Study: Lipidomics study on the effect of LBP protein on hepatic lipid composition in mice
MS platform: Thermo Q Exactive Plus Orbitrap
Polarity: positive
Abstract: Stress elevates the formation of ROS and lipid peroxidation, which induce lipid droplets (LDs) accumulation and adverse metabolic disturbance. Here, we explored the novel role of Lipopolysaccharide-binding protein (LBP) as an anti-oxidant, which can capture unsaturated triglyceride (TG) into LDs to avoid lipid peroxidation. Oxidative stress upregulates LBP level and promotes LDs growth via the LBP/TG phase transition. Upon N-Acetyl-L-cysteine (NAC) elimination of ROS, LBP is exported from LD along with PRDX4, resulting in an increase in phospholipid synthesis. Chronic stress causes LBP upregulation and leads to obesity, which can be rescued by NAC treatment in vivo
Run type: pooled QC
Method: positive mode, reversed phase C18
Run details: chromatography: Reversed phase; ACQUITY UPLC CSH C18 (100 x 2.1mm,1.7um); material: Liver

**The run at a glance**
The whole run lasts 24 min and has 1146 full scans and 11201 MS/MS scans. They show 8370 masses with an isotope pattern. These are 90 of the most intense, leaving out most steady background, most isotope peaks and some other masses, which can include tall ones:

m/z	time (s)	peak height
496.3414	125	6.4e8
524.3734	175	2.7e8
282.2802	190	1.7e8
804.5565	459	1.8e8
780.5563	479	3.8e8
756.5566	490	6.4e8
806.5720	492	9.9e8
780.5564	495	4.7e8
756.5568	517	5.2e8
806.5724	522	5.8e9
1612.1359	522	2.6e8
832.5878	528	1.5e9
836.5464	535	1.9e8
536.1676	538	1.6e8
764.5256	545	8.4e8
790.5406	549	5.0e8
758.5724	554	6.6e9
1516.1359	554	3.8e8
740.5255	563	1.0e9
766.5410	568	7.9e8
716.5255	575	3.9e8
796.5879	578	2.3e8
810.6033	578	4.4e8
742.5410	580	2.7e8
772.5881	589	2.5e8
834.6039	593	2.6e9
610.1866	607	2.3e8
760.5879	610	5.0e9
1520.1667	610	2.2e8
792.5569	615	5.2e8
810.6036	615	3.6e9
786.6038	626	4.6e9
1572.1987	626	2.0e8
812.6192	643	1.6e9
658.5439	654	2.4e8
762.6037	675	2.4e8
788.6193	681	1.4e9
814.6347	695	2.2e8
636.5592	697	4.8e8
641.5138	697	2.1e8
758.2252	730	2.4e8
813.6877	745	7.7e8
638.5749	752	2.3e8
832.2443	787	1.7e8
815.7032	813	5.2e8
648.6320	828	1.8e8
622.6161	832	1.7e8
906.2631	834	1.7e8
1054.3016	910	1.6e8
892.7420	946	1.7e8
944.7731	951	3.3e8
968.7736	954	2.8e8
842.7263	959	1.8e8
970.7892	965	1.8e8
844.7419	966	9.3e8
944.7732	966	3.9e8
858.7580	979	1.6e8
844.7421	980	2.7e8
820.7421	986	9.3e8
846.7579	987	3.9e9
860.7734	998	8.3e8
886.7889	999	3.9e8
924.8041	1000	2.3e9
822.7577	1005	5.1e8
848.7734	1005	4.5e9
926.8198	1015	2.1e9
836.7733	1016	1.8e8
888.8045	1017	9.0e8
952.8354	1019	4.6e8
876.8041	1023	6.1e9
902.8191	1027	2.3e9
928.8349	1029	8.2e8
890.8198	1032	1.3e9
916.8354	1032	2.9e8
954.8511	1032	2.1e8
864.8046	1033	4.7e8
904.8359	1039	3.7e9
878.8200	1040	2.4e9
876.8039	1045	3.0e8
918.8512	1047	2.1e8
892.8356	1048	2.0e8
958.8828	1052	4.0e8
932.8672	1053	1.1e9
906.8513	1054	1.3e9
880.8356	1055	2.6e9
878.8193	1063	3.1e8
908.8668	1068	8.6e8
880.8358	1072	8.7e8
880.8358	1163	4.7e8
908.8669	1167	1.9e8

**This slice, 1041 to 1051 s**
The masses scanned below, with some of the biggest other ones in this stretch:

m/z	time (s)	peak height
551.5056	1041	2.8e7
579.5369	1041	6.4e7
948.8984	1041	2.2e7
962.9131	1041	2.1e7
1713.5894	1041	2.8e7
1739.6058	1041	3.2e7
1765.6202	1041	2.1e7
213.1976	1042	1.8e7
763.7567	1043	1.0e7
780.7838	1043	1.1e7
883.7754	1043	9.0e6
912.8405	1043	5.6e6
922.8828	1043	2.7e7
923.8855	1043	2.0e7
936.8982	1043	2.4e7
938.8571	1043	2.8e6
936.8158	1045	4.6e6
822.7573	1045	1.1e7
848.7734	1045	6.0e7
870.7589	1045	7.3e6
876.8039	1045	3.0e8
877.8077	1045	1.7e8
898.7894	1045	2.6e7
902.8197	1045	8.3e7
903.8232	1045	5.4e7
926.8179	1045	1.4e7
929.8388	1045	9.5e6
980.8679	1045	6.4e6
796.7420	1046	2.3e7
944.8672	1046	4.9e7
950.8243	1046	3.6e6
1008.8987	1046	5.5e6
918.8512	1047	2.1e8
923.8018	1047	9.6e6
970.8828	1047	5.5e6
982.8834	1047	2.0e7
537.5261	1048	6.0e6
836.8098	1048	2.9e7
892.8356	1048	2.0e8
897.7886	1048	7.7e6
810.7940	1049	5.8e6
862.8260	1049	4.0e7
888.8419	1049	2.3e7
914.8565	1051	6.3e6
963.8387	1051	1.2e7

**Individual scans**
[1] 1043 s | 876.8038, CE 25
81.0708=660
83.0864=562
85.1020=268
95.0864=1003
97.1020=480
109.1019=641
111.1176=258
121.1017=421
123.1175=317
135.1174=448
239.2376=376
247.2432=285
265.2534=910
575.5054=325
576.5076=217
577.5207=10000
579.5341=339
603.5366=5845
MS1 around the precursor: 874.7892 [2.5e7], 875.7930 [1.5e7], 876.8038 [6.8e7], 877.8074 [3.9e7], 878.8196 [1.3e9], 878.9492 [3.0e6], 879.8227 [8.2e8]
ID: Level 3: TG 52:2 | C55H102O6 | [M+NH4]+. Sum composition; the individual chains are not resolved.
Peaks:
m/z 81.0708 C6H9+
m/z 83.0864 C6H11+
m/z 95.0864 C7H11+
m/z 97.1020 C7H13+
m/z 109.1019 C8H13+
m/z 121.1017 C9H13+
m/z 135.1174 C10H15+

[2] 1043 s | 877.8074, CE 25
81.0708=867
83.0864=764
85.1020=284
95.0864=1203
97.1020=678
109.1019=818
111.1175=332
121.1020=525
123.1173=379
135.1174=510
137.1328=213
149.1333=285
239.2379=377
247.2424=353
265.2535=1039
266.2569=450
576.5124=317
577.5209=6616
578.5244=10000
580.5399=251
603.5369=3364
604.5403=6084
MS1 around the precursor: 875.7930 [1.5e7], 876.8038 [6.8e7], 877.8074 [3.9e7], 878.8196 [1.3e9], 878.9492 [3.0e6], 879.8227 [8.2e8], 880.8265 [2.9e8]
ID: The ion is C55H106NO6+. The selected precursor is its M+1 isotope peak.

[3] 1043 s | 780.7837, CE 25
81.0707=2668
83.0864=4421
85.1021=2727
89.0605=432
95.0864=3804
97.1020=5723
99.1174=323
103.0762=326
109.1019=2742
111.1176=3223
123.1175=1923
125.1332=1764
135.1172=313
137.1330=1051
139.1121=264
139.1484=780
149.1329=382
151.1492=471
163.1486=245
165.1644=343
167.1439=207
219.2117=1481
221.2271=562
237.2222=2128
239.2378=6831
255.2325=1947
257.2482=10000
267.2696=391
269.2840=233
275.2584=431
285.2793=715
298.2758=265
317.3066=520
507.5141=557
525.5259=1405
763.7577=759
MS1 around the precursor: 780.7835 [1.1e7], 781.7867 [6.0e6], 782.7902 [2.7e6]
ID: Ion formula probably C50H102NO4+. (p = 0.89).
Peaks:
m/z 81.0707 C6H9+
m/z 83.0864 C6H11+
m/z 85.1021 C6H13+
m/z 95.0864 C7H11+
m/z 97.1020 C7H13+
m/z 109.1019 C8H13+
m/z 111.1176 C8H15+
m/z 123.1175 C9H15+
m/z 125.1332 C9H17+
m/z 137.1330 C10H17+
m/z 139.1484 C10H19+
m/z 151.1492 C11H19+
m/z 219.2117 C16H27+
m/z 237.2222 C16H29O+
m/z 239.2378 C16H31O+
m/z 317.3066 C19H41O3+
m/z 763.7577 C50H99O4+ loss of NH3

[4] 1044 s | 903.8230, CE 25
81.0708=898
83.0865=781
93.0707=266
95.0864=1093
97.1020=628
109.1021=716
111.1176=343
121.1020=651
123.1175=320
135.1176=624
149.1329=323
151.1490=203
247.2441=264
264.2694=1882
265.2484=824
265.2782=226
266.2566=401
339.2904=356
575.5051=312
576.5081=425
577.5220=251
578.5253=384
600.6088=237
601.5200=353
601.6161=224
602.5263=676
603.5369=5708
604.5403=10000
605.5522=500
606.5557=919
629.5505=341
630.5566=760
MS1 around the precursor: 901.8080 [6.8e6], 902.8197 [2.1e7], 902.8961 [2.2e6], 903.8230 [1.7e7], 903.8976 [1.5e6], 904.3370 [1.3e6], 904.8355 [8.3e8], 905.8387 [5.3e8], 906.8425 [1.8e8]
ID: The ion is C57H108NO6+. The selected precursor is its M+1 isotope peak.

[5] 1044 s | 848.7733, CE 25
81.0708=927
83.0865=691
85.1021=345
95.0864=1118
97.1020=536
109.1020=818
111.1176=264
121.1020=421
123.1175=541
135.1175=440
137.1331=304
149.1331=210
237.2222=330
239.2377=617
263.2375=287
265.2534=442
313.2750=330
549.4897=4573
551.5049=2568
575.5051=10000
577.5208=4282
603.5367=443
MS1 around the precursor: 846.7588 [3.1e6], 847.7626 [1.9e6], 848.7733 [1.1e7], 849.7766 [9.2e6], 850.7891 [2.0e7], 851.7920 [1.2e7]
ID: triacylglycerol; TG 50:2; C53H98O6; [M+NH4]+.
Peaks:
m/z 81.0708 C6H9+
m/z 83.0865 C6H11+
m/z 95.0864 C7H11+
m/z 97.1020 C7H13+
m/z 109.1020 C8H13+
m/z 121.1020 C9H13+
m/z 123.1175 C9H15+
m/z 135.1175 C10H15+
m/z 549.4897 C35H65O4+

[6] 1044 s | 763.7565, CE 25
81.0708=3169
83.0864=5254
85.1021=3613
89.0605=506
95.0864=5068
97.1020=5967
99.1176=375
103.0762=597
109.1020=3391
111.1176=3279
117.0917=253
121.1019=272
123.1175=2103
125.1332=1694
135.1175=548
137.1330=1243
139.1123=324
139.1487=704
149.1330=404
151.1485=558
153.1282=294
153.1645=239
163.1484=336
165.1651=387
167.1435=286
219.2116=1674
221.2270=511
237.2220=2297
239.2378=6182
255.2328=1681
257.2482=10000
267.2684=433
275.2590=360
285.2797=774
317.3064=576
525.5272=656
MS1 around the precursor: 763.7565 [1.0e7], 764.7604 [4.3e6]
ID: Ion formula probably C50H99O4+. (p = 0.65).
Peaks:
m/z 81.0708 C6H9+
m/z 83.0864 C6H11+
m/z 85.1021 C6H13+
m/z 95.0864 C7H11+
m/z 97.1020 C7H13+
m/z 103.0762 C5H11O2+
m/z 109.1020 C8H13+
m/z 111.1176 C8H15+
m/z 123.1175 C9H15+
m/z 125.1332 C9H17+
m/z 135.1175 C10H15+
m/z 137.1330 C10H17+
m/z 139.1487 C10H19+
m/z 149.1330 C11H17+
m/z 151.1485 C11H19+
m/z 219.2116 C16H27+
m/z 255.2328 C16H31O2+
m/z 317.3064 C19H41O3+
m/z 525.5272 C34H69O3+

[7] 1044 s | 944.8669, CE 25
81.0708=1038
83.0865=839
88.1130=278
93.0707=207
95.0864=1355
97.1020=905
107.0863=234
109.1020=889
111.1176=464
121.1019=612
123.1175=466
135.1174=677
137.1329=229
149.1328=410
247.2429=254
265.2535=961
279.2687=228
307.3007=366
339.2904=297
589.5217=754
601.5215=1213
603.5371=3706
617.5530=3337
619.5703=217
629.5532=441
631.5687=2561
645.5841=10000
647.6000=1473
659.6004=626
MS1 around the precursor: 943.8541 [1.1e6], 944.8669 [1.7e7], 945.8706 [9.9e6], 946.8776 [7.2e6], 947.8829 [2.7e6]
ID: Likely formula C60H110O6 ([M+NH4]+, ion C60H114NO6+). (p = 0.99).
Peaks:
m/z 81.0708 C6H9+
m/z 83.0865 C6H11+
m/z 95.0864 C7H11+
m/z 97.1020 C7H13+
m/z 109.1020 C8H13+
m/z 111.1176 C8H15+
m/z 121.1019 C9H13+
m/z 123.1175 C9H15+
m/z 135.1174 C10H15+
m/z 149.1328 C11H17+
m/z 589.5217 C38H69O4+
m/z 601.5215 C39H69O4+
m/z 603.5371 C39H71O4+
m/z 617.5530 C40H73O4+
m/z 629.5532 C41H73O4+
m/z 631.5687 C41H75O4+
m/z 645.5841 C42H77O4+
m/z 647.6000 C42H79O4+
m/z 659.6004 C43H79O4+

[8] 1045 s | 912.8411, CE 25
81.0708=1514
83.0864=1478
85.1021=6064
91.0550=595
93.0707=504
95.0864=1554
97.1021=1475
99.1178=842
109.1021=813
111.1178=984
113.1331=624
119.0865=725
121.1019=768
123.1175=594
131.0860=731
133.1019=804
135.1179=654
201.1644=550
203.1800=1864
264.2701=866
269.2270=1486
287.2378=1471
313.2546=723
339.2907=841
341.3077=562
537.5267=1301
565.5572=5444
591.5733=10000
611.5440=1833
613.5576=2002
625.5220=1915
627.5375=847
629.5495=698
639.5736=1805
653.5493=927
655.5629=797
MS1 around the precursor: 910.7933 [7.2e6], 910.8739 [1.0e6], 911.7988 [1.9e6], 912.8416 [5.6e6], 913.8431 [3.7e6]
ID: Ion formula probably C59H110NO5+.
Peaks:
m/z 81.0708 C6H9+
m/z 83.0864 C6H11+
m/z 85.1021 C6H13+
m/z 91.0550 C7H7+
m/z 93.0707 C7H9+
m/z 95.0864 C7H11+
m/z 97.1021 C7H13+
m/z 99.1178 C7H15+
m/z 109.1021 C8H13+
m/z 111.1178 C8H15+
m/z 113.1331 C8H17+
m/z 119.0865 C9H11+
m/z 121.1019 C9H13+
m/z 123.1175 C9H15+
m/z 131.0860 C10H11+
m/z 133.1019 C10H13+
m/z 135.1179 C10H15+
m/z 201.1644 C15H21+
m/z 264.2701 C18H34N+
m/z 313.2546 C22H33O+
m/z 339.2907 C21H39O3+
m/z 341.3077 C21H41O3+
m/z 537.5267 C35H69O3+
m/z 591.5733 C39H75O3+
m/z 611.5440 C41H71O3+
m/z 627.5375 C41H71O4+
m/z 639.5736 C43H75O3+

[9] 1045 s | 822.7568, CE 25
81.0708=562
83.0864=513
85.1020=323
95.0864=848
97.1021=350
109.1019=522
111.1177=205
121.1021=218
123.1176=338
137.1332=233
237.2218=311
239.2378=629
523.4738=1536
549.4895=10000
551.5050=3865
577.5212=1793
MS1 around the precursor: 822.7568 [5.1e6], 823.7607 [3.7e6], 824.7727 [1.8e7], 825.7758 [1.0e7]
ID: Level 3: TG 48:1 | C51H96O6 | [M+NH4]+. Sum composition; the individual chains are not resolved.
Peaks:
m/z 81.0708 C6H9+
m/z 83.0864 C6H11+
m/z 95.0864 C7H11+
m/z 109.1019 C8H13+
m/z 577.5212 C37H69O4+

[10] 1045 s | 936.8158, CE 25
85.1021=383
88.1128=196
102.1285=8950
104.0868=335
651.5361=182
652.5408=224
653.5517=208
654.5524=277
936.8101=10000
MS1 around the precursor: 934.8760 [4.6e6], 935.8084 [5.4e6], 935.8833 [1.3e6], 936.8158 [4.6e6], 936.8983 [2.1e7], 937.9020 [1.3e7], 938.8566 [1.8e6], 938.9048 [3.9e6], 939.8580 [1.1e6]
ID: Ion formula probably C59H108NaO6+. The selected precursor is its M+1 isotope peak. The spectrum may be mixed.

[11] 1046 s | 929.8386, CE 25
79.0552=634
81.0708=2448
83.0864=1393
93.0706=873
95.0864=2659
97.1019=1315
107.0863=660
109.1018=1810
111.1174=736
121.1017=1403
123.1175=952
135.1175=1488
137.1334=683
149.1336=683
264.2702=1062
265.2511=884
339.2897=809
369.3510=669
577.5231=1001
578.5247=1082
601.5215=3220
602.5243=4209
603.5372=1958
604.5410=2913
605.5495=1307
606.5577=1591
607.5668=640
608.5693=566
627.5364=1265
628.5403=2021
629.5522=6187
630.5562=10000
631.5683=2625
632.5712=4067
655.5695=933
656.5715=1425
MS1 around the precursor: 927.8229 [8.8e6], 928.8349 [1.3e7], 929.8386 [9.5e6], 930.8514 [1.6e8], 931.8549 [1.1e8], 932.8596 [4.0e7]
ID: The ion is C59H110NO6+. The selected precursor is its M+1 isotope peak.

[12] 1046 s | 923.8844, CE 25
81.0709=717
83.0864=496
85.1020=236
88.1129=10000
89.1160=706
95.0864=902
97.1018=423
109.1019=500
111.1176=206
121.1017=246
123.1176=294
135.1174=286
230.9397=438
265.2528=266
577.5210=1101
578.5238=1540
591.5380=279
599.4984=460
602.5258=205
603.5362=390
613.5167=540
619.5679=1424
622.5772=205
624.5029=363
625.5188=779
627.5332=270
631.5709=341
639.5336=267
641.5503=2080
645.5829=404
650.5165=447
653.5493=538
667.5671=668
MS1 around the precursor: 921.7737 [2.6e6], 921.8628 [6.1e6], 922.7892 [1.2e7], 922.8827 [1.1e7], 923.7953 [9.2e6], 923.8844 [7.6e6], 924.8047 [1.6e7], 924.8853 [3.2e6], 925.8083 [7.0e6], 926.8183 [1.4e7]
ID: The ion is C58H116NO6+. The selected precursor is its M+1 isotope peak. (p = 0.97) The spectrum may be mixed.

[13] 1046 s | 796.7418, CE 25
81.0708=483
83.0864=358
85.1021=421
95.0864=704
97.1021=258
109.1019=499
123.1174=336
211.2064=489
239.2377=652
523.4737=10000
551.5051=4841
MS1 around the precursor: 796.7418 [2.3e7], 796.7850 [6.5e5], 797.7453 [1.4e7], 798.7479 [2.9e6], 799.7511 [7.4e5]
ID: [M+NH4]+ of TG 46:0, C49H94O6 (rule-based lipid annotation). Only the total of carbons and double bonds is known.
Peaks:
m/z 81.0708 C6H9+
m/z 85.1021 C6H13+
m/z 95.0864 C7H11+
m/z 109.1019 C8H13+
m/z 211.2064 C14H27O+

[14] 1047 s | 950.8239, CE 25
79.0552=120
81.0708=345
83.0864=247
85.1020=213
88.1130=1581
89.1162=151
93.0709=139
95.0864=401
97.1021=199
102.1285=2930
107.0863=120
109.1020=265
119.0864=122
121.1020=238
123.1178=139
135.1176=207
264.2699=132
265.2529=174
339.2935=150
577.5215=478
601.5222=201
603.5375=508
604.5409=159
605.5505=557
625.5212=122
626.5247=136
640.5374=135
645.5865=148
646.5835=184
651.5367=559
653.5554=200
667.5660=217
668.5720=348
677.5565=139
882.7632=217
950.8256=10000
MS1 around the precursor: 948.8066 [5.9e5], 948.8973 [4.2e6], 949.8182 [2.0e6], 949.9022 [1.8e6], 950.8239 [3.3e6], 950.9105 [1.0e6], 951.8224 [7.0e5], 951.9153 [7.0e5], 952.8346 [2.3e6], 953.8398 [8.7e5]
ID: The ion is C61H108NO6+. (p = 0.98).
Peaks:
m/z 79.0552 C6H7+
m/z 81.0708 C6H9+
m/z 83.0864 C6H11+
m/z 85.1020 C6H13+
m/z 93.0709 C7H9+
m/z 95.0864 C7H11+
m/z 97.1021 C7H13+
m/z 107.0863 C8H11+
m/z 109.1020 C8H13+
m/z 119.0864 C9H11+
m/z 121.1020 C9H13+
m/z 123.1178 C9H15+
m/z 135.1176 C10H15+
m/z 264.2699 C18H34N+
m/z 339.2935 C21H39O3+
m/z 577.5215 C37H69O4+
m/z 601.5222 C39H69O4+
m/z 603.5375 C39H71O4+
m/z 640.5374 C41H70NO4+
m/z 645.5865 C42H77O4+
m/z 646.5835 C41H76NO4+
m/z 653.5554 C43H73O4+
m/z 677.5565 C45H73O4+
m/z 882.7632 C56H100NO6+ loss of C5H8
m/z 950.8256 C61H108NO6+ (precursor)

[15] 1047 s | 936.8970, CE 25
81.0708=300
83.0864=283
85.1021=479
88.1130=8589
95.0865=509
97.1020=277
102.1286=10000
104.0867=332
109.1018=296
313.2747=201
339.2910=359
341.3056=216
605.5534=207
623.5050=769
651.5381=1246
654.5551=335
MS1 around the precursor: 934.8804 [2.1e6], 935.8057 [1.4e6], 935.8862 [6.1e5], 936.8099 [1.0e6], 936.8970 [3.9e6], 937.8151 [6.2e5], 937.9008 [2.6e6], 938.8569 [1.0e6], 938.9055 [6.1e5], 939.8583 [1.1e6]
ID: The ion is C59H118NO6+. (p = 0.97). Likely class: Glycerolipids. This scan alone may not settle the call.
Peaks:
m/z 85.1021 C6H13+
m/z 95.0865 C7H11+

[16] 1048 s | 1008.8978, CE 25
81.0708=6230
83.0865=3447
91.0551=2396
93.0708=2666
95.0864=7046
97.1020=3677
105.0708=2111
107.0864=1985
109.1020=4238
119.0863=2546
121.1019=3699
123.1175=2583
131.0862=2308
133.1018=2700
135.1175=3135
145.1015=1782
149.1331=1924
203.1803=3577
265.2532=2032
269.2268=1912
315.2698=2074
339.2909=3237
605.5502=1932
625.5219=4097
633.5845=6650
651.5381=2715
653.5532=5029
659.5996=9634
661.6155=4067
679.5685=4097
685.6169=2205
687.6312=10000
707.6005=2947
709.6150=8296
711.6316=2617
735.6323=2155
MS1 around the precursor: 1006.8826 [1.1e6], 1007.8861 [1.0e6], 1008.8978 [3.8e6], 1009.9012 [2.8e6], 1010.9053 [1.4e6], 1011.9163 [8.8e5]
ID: Lipid: TG 62:6 (C65H114O6, [M+NH4]+).
Peaks:
m/z 81.0708 C6H9+
m/z 83.0865 C6H11+
m/z 91.0551 C7H7+
m/z 93.0708 C7H9+
m/z 95.0864 C7H11+
m/z 97.1020 C7H13+
m/z 105.0708 C8H9+
m/z 107.0864 C8H11+
m/z 109.1020 C8H13+
m/z 119.0863 C9H11+
m/z 121.1019 C9H13+
m/z 123.1175 C9H15+
m/z 131.0862 C10H11+
m/z 133.1018 C10H13+
m/z 135.1175 C10H15+
m/z 145.1015 C11H13+
m/z 149.1331 C11H17+
m/z 203.1803 C15H23+
m/z 315.2698 C22H35O+
m/z 339.2909 C21H39O3+
m/z 625.5219 C41H69O4+
m/z 633.5845 C41H77O4+
m/z 651.5381 C43H71O4+
m/z 653.5532 C43H73O4+
m/z 661.6155 C43H81O4+
m/z 679.5685 C45H75O4+
m/z 685.6169 C45H81O4+
m/z 687.6312 C45H83O4+
m/z 707.6005 C47H79O4+
m/z 711.6316 C47H83O4+
m/z 735.6323 C49H83O4+

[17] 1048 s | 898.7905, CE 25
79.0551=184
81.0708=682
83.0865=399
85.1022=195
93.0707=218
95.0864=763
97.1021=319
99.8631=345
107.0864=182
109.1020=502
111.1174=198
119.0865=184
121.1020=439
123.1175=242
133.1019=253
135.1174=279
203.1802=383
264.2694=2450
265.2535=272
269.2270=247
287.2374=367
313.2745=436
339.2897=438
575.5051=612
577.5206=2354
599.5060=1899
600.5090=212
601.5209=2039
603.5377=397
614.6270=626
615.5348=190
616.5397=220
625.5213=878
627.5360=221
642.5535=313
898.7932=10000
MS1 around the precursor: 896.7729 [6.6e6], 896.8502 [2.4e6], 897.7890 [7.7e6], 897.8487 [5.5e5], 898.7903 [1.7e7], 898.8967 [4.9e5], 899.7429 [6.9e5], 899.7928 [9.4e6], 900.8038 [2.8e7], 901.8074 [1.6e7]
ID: The ion is C55H105NNaO6+. Another ion of the same compound would help confirm this. (p = 0.94).
Peaks:
m/z 79.0551 C6H7+
m/z 81.0708 C6H9+
m/z 83.0865 C6H11+
m/z 85.1022 C6H13+
m/z 93.0707 C7H9+
m/z 95.0864 C7H11+
m/z 97.1021 C7H13+
m/z 107.0864 C8H11+
m/z 109.1020 C8H13+
m/z 111.1174 C8H15+
m/z 119.0865 C9H11+
m/z 121.1020 C9H13+
m/z 123.1175 C9H15+
m/z 133.1019 C10H13+
m/z 135.1174 C10H15+
m/z 203.1802 C15H23+
m/z 264.2694 C16H35NNa+
m/z 265.2535 C18H33O+
m/z 287.2374 C18H32NaO+
m/z 339.2897 C19H40NaO3+
m/z 575.5051 C35H68NaO4+
m/z 577.5206 C35H70NaO4+
m/z 599.5060 C37H68NaO4+
m/z 601.5209 C37H70NaO4+
m/z 615.5348 C38H72NaO4+
m/z 625.5213 C39H70NaO4+
m/z 627.5360 C39H72NaO4+
m/z 898.7932 C55H105NNaO6+ (precursor)

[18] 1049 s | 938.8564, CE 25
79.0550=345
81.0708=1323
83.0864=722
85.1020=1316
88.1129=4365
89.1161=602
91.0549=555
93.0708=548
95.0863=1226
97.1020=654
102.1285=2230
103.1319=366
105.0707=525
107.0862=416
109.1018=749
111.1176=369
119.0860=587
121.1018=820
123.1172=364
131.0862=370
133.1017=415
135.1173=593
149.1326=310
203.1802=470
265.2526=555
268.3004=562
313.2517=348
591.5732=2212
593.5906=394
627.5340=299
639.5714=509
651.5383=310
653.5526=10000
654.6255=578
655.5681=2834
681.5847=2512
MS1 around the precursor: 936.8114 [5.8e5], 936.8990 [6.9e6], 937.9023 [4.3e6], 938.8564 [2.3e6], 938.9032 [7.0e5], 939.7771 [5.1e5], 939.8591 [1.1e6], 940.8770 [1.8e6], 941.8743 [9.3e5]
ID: Ion formula probably C61H112NO5+. (p = 0.89).
Peaks:
m/z 81.0708 C6H9+
m/z 83.0864 C6H11+
m/z 85.1020 C6H13+
m/z 91.0549 C7H7+
m/z 93.0708 C7H9+
m/z 95.0863 C7H11+
m/z 97.1020 C7H13+
m/z 105.0707 C8H9+
m/z 107.0862 C8H11+
m/z 109.1018 C8H13+
m/z 119.0860 C9H11+
m/z 121.1018 C9H13+
m/z 133.1017 C10H13+
m/z 135.1173 C10H15+
m/z 203.1802 C15H23+
m/z 591.5732 C39H75O3+
m/z 654.6255 C44H80NO2+
m/z 681.5847 C45H77O4+

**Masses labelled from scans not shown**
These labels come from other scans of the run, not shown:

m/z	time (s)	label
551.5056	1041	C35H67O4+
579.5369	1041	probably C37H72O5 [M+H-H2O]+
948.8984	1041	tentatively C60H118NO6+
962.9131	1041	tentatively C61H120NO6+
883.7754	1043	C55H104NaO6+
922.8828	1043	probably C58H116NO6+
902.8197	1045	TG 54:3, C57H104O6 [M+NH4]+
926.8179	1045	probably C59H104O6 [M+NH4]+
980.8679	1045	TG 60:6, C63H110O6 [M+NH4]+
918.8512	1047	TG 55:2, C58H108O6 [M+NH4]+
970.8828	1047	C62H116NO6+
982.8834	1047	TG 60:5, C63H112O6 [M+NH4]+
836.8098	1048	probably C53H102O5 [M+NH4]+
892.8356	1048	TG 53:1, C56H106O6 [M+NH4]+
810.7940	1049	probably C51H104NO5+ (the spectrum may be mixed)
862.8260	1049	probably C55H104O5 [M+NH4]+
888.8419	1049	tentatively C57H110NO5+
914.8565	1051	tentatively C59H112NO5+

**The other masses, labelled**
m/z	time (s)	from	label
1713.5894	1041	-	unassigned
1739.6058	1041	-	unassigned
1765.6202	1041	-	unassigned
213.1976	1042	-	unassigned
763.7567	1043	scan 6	tentatively C50H99O4+
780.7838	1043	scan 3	tentatively C50H102NO4+
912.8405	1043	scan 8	tentatively C59H110NO5+
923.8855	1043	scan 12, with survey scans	probably an isotope peak of 922.8828
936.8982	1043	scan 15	probably C59H118NO6+
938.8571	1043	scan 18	tentatively C61H112NO5+
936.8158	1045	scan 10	perhaps an isotope peak of C59H108NaO6+
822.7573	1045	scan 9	TG 48:1, C51H96O6 [M+NH4]+
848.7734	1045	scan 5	TG 50:2, C53H98O6 [M+NH4]+
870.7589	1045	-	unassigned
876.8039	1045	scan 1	TG 52:2, C55H102O6 [M+NH4]+
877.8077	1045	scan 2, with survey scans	probably an isotope peak of 876.8039
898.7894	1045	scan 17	probably C55H105NNaO6+
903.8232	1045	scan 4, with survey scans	probably an isotope peak of 902.8197
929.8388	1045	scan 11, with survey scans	probably an isotope peak of 928.8346
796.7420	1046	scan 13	TG 46:0, C49H94O6 [M+NH4]+
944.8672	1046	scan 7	probably C60H110O6 [M+NH4]+
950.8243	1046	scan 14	C61H108NO6+
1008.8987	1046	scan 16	TG 62:6, C65H114O6 [M+NH4]+
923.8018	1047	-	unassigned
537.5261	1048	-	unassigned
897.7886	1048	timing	probably [M+Na]+ of the molecule that gives 892.8356 (TG 53:1)
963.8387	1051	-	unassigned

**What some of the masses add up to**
- At 1048 s, 2 masses probably come from one molecule, TG 53:1 (C56H106O6): 892.8356 [M+NH4]+ and 897.7886 [M+Na]+.